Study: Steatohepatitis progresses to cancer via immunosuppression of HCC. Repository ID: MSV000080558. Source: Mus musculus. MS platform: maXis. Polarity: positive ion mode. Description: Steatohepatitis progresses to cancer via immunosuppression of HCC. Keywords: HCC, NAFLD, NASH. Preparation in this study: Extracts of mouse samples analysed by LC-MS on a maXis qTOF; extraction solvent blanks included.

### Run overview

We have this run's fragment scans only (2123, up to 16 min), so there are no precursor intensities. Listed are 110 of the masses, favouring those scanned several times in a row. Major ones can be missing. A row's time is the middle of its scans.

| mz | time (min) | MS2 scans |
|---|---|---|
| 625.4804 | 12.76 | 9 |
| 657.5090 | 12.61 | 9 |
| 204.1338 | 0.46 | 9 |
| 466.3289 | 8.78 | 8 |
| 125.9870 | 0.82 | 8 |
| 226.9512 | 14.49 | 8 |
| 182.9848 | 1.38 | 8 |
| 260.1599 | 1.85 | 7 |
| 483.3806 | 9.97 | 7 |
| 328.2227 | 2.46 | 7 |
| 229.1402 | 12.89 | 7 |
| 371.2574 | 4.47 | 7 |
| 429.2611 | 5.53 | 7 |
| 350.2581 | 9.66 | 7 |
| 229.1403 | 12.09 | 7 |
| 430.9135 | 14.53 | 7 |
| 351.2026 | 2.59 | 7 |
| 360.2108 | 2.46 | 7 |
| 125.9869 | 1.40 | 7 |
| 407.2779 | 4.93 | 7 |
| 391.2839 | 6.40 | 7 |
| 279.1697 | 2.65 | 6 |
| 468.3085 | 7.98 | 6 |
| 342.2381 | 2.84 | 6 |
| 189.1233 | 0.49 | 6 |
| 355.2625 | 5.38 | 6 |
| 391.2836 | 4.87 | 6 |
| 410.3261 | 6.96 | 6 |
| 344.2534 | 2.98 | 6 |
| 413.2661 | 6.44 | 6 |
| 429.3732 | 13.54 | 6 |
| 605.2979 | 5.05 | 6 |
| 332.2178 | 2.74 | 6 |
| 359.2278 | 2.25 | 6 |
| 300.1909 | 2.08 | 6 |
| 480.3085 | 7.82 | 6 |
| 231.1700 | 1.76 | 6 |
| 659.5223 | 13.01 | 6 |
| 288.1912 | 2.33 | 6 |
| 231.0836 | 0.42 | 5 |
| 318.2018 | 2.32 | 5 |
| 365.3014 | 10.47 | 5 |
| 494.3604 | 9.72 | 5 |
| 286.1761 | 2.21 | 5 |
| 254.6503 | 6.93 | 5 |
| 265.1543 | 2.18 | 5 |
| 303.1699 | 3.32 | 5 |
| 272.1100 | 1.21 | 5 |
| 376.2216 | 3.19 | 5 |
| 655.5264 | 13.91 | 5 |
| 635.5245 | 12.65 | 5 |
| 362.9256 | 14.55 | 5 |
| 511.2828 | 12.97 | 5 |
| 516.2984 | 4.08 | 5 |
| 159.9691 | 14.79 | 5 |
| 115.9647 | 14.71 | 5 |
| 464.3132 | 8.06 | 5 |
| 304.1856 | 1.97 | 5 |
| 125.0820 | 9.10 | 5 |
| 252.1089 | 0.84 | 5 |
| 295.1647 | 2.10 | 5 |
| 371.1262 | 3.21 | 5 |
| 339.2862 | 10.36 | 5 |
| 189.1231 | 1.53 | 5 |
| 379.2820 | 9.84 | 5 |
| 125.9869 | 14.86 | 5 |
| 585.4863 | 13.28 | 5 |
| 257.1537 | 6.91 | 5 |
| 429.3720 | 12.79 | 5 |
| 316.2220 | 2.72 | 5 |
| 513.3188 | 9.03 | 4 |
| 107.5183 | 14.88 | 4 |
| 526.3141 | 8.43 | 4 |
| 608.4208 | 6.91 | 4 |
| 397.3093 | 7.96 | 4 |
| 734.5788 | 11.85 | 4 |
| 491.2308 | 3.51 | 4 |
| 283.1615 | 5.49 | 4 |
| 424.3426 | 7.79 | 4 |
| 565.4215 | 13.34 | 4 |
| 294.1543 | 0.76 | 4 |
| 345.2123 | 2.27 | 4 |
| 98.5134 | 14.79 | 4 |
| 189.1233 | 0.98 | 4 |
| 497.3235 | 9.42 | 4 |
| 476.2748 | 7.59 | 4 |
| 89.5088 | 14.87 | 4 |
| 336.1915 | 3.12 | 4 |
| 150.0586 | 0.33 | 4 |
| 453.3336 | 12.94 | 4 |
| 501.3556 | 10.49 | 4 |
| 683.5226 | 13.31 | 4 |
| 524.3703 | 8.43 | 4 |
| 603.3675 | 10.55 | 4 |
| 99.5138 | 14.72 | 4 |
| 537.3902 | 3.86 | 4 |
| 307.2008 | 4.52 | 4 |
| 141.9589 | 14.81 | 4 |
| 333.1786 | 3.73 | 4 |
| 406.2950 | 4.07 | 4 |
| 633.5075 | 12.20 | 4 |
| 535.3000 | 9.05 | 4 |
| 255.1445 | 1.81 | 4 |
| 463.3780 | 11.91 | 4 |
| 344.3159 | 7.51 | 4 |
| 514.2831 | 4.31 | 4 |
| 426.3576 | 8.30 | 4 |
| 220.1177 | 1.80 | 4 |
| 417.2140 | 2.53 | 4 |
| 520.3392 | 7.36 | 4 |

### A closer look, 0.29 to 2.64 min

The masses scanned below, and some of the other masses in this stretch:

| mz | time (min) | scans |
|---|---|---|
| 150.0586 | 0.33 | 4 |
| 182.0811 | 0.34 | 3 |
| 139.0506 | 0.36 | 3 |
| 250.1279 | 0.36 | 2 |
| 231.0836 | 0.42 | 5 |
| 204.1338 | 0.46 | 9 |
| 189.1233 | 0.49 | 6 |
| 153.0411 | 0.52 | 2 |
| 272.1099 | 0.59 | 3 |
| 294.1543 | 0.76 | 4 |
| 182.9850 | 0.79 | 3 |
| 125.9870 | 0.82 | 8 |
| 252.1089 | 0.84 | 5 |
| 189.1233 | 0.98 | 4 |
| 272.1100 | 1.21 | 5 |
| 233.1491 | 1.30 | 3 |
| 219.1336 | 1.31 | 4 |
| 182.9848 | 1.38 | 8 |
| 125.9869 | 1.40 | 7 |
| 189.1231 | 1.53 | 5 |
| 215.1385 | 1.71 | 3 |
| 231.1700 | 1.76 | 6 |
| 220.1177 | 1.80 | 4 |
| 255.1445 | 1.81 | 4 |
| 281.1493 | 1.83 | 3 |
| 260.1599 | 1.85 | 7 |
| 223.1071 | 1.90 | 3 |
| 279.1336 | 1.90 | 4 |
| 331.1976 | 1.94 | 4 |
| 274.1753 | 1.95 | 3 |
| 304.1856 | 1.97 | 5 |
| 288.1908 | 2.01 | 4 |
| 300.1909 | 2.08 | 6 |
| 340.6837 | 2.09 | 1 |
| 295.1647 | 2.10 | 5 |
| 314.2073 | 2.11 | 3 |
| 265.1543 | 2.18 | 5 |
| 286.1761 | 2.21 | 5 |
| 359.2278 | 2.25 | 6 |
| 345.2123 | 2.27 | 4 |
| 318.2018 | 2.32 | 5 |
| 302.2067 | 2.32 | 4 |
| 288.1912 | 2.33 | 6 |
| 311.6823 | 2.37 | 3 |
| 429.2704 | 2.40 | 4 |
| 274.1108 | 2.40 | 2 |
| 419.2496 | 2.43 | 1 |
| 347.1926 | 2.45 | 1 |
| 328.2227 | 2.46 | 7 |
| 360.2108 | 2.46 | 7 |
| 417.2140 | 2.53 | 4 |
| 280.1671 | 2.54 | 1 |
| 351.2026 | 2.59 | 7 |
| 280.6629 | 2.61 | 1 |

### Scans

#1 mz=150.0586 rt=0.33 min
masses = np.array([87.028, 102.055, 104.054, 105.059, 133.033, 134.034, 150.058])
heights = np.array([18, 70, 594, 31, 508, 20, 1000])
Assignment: Ion formula C5H12NO2S+; adduct and structure open. This scan alone may not settle the call.

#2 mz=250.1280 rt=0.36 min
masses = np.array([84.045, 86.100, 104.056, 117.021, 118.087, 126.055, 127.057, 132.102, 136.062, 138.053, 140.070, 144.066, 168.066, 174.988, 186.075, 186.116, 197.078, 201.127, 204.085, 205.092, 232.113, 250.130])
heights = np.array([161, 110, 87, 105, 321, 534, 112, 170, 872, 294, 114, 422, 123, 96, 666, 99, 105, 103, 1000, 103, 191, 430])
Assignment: Ion formula C10H20NO6+; adduct and structure open. (p = 0.98). Class: Organooxygen compounds. This scan alone may not settle the call.
Annotated peaks:
  84.045 = C4H6NO+ (loss of C6H14O5)
  118.087 = C5H12NO2+ (loss of C5H8O4)
  126.055 = C6H8NO2+
  132.102 = C6H14NO2+ (loss of C4H6O4)
  136.062 = C4H10NO4+ (loss of C6H10O2)
  144.066 = C6H10NO3+ (loss of C4H10O3)
  168.066 = C8H10NO3+
  250.130 = C10H20NO6+ precursor

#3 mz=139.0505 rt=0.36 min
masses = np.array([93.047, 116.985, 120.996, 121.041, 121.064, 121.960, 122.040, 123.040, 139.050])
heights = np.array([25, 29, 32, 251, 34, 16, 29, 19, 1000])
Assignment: C6H7N2O2+; most likely C6H6N2O2 as [M+H]+. No structure assigned. This scan alone may not settle the call. (p = 0.93).
Chance of each structure for C6H6N2O2 [M+H]+:
  Urocanic acid, O=C(O)C=Cc1cnc[nH]1 (0.32)
  none of these (0.68)
Annotated peaks:
  121.041 = C6H5N2O+ (loss of H2O)
  139.050 = C6H7N2O2+ precursor

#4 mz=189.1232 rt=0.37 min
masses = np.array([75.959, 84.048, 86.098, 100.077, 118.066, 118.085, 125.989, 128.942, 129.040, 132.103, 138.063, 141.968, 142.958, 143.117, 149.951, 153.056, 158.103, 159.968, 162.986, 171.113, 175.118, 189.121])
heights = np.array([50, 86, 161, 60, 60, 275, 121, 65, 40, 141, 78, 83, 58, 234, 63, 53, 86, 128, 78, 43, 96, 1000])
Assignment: Mass differences fit H2O to 171.113, CH2O2 to 143.117. Low-mass fragments fit 100.077 C5H10NO+.

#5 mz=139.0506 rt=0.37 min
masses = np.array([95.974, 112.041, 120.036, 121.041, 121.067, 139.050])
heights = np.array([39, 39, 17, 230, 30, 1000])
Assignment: Ion formula C6H7N2O2+; adduct and structure open. This scan alone may not settle the call.

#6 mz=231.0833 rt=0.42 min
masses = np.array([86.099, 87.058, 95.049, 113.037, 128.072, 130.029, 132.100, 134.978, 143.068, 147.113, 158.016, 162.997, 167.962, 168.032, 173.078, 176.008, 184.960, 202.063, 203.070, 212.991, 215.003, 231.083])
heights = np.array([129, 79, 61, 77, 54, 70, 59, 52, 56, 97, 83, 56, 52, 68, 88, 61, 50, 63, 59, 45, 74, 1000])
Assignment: Unknown.

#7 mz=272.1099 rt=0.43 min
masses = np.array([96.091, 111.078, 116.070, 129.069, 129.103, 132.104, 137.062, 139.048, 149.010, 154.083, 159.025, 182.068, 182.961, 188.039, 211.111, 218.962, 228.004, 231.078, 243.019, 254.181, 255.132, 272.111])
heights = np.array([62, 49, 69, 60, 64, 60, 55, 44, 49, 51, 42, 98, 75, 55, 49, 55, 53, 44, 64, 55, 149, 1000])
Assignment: Ion formula C10H19NNaO6+; adduct and structure open. Another ion of the same compound would help confirm this.

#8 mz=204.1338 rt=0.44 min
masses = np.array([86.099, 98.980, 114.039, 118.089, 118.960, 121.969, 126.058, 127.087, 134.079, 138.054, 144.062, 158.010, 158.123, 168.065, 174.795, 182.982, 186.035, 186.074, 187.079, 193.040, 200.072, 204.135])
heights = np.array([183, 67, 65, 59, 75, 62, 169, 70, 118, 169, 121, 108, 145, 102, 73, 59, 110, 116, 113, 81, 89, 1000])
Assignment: Best ion formula, uncertain: C8H18N3O3+. The call may need more than this one scan. Some main peaks are unassigned, so the spectrum may be mixed.

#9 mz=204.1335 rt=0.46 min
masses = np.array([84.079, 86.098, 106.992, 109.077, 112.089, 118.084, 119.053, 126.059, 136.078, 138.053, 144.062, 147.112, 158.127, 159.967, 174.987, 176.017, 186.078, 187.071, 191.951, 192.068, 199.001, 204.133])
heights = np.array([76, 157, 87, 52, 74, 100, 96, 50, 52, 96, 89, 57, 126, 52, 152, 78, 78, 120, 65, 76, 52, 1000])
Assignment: Best ion formula, uncertain: C8H18N3O3+. The call may need more than this one scan.

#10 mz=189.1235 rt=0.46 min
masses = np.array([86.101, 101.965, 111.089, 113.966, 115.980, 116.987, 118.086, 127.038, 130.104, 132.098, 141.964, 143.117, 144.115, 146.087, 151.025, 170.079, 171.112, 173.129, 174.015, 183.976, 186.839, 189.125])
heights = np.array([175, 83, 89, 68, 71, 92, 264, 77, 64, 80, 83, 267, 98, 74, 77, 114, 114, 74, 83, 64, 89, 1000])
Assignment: C8H17N2O3+; most likely C8H16N2O3 as [M+H]+. No structure assigned.

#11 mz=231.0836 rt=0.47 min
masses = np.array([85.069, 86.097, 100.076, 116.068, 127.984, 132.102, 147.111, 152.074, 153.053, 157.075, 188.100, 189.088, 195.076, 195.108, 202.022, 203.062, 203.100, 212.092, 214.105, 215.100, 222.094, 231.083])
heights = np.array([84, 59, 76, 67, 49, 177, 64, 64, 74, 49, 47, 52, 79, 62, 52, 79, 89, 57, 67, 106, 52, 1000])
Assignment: Mass differences fit HCl to 195.108.

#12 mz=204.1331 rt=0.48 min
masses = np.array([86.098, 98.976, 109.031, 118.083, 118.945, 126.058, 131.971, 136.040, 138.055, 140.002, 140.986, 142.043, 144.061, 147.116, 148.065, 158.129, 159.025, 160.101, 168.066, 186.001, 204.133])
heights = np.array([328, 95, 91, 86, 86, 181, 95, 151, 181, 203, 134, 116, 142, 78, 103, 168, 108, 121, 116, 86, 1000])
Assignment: Mass differences fit CH2O2 to 158.129.

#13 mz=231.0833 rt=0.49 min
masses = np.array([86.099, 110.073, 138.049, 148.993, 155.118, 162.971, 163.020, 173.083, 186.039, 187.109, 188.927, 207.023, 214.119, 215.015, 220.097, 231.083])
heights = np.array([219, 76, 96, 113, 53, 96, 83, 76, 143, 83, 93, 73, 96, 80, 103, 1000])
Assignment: Best ion formula, uncertain: C8H16NaO6+. Another ion of the same compound would help confirm this.

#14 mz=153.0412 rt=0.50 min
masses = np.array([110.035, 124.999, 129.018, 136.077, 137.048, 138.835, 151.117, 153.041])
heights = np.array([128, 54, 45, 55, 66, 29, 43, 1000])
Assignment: Best ion formula, uncertain: C5H5N4O2+. This scan alone may not settle the call.

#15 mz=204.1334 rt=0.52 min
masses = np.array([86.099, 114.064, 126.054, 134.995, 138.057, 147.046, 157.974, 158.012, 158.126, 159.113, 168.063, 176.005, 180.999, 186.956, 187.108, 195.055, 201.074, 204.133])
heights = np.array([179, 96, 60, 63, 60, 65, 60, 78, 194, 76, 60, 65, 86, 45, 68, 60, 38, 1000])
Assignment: Mass differences fit NH3 to 187.108, CH3NO to 159.113.

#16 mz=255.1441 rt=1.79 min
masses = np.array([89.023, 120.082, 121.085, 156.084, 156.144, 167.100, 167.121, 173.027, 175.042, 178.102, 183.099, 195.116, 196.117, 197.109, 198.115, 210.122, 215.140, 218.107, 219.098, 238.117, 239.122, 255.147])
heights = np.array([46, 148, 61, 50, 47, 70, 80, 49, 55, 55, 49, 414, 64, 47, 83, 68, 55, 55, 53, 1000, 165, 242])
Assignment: Ion formula C11H19N4O3+; adduct and structure open. This scan alone may not settle the call.

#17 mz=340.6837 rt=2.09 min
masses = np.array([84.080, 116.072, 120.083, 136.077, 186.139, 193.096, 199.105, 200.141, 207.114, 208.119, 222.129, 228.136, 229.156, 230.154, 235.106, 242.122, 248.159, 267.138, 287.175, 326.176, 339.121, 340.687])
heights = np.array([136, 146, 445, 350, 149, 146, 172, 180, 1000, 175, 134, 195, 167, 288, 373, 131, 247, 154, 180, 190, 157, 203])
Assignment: Low-mass fragments fit 116.072 C5H10NO2+, 84.080 C5H10N+.

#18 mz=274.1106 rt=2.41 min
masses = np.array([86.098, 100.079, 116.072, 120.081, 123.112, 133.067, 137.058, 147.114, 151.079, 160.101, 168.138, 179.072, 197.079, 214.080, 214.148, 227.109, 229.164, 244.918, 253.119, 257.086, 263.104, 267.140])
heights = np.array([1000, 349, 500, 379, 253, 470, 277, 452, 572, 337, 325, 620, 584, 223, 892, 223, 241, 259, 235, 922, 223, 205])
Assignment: Mass differences fit NH3 to 257.086. Low-mass fragments fit 120.081 C8H10N+, 116.072 C5H10NO2+.

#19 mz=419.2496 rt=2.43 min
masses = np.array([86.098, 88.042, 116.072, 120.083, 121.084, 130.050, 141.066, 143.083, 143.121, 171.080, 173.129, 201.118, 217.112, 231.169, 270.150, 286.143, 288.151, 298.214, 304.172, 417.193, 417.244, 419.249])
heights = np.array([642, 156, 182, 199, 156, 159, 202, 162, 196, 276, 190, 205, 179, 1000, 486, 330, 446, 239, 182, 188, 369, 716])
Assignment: Low-mass fragments fit 141.066 C6H9N2O2+, 130.050 C5H8NO3+.

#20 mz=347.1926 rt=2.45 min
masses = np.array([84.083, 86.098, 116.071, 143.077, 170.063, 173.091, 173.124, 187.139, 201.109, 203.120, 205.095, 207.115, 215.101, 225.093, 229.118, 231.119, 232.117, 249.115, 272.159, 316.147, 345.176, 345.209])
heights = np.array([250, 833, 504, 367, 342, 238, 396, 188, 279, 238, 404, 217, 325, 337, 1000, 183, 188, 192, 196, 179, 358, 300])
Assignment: Best ion formula, uncertain: C17H28N2NaO4+. Another ion of the same compound would help confirm this.

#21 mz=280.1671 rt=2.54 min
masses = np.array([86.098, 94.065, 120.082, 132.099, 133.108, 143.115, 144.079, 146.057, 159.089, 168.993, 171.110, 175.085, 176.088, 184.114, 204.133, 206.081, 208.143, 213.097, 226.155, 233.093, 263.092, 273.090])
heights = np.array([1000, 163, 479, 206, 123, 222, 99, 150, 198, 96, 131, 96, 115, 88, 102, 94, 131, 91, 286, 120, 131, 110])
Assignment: Low-mass fragments fit 120.082 C8H10N+, 94.065 C6H8N+.

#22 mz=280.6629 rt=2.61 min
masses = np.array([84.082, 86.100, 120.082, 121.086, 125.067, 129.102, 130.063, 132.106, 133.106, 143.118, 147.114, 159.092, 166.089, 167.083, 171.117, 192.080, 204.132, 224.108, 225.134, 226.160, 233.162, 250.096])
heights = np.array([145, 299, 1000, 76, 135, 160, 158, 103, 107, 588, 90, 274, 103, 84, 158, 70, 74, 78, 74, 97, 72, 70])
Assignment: Unknown.

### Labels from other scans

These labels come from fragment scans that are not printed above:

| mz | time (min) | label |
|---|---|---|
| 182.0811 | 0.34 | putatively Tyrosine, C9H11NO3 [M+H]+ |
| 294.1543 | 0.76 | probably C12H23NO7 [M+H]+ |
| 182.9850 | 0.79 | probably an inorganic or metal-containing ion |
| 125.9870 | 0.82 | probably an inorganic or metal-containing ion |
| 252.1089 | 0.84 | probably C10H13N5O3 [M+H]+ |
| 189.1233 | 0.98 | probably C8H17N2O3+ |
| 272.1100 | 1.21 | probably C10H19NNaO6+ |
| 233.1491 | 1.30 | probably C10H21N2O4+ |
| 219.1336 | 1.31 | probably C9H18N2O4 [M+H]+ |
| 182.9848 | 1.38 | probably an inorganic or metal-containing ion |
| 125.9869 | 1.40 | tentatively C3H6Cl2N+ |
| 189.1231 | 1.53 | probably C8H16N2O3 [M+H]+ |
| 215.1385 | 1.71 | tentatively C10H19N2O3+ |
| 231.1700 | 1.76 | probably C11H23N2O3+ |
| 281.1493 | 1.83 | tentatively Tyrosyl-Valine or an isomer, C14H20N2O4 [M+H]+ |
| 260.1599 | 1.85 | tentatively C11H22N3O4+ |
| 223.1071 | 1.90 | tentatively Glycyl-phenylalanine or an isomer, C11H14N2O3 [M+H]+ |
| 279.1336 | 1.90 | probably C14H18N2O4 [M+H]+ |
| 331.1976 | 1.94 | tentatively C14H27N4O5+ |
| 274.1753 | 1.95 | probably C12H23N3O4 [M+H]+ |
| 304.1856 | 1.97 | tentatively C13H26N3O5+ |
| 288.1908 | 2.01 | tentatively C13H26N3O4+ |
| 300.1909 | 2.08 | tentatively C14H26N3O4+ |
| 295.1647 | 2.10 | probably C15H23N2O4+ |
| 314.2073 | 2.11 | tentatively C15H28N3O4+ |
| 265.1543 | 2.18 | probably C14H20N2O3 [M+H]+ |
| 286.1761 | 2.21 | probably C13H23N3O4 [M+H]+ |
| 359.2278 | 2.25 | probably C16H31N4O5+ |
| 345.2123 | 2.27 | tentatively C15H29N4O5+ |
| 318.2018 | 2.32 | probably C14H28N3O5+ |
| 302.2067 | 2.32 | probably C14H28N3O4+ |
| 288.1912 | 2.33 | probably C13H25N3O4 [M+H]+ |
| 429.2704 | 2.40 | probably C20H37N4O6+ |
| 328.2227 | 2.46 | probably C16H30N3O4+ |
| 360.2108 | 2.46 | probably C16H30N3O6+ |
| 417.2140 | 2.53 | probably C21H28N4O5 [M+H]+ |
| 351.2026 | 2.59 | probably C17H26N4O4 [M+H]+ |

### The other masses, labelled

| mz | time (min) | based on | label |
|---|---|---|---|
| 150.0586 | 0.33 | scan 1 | probably C5H12NO2S+ |
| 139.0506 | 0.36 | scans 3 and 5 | probably C6H6N2O2 [M+H]+ |
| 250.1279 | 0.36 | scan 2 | probably C10H20NO6+ |
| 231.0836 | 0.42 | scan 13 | tentatively C8H16NaO6+ |
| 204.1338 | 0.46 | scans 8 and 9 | tentatively C8H18N3O3+ (the spectrum may be mixed) |
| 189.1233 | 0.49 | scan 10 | probably C8H16N2O3 [M+H]+ |
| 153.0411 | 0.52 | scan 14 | tentatively C5H5N4O2+ |
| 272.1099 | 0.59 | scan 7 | probably C10H19NNaO6+ |
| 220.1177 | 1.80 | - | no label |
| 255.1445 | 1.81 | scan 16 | probably C11H19N4O3+ |
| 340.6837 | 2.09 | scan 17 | no label |
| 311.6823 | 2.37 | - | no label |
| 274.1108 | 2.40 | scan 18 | no label |
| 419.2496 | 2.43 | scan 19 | no label |
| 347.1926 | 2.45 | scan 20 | tentatively C17H28N2NaO4+ |
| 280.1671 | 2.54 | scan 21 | no label |
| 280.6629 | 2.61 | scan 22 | no label |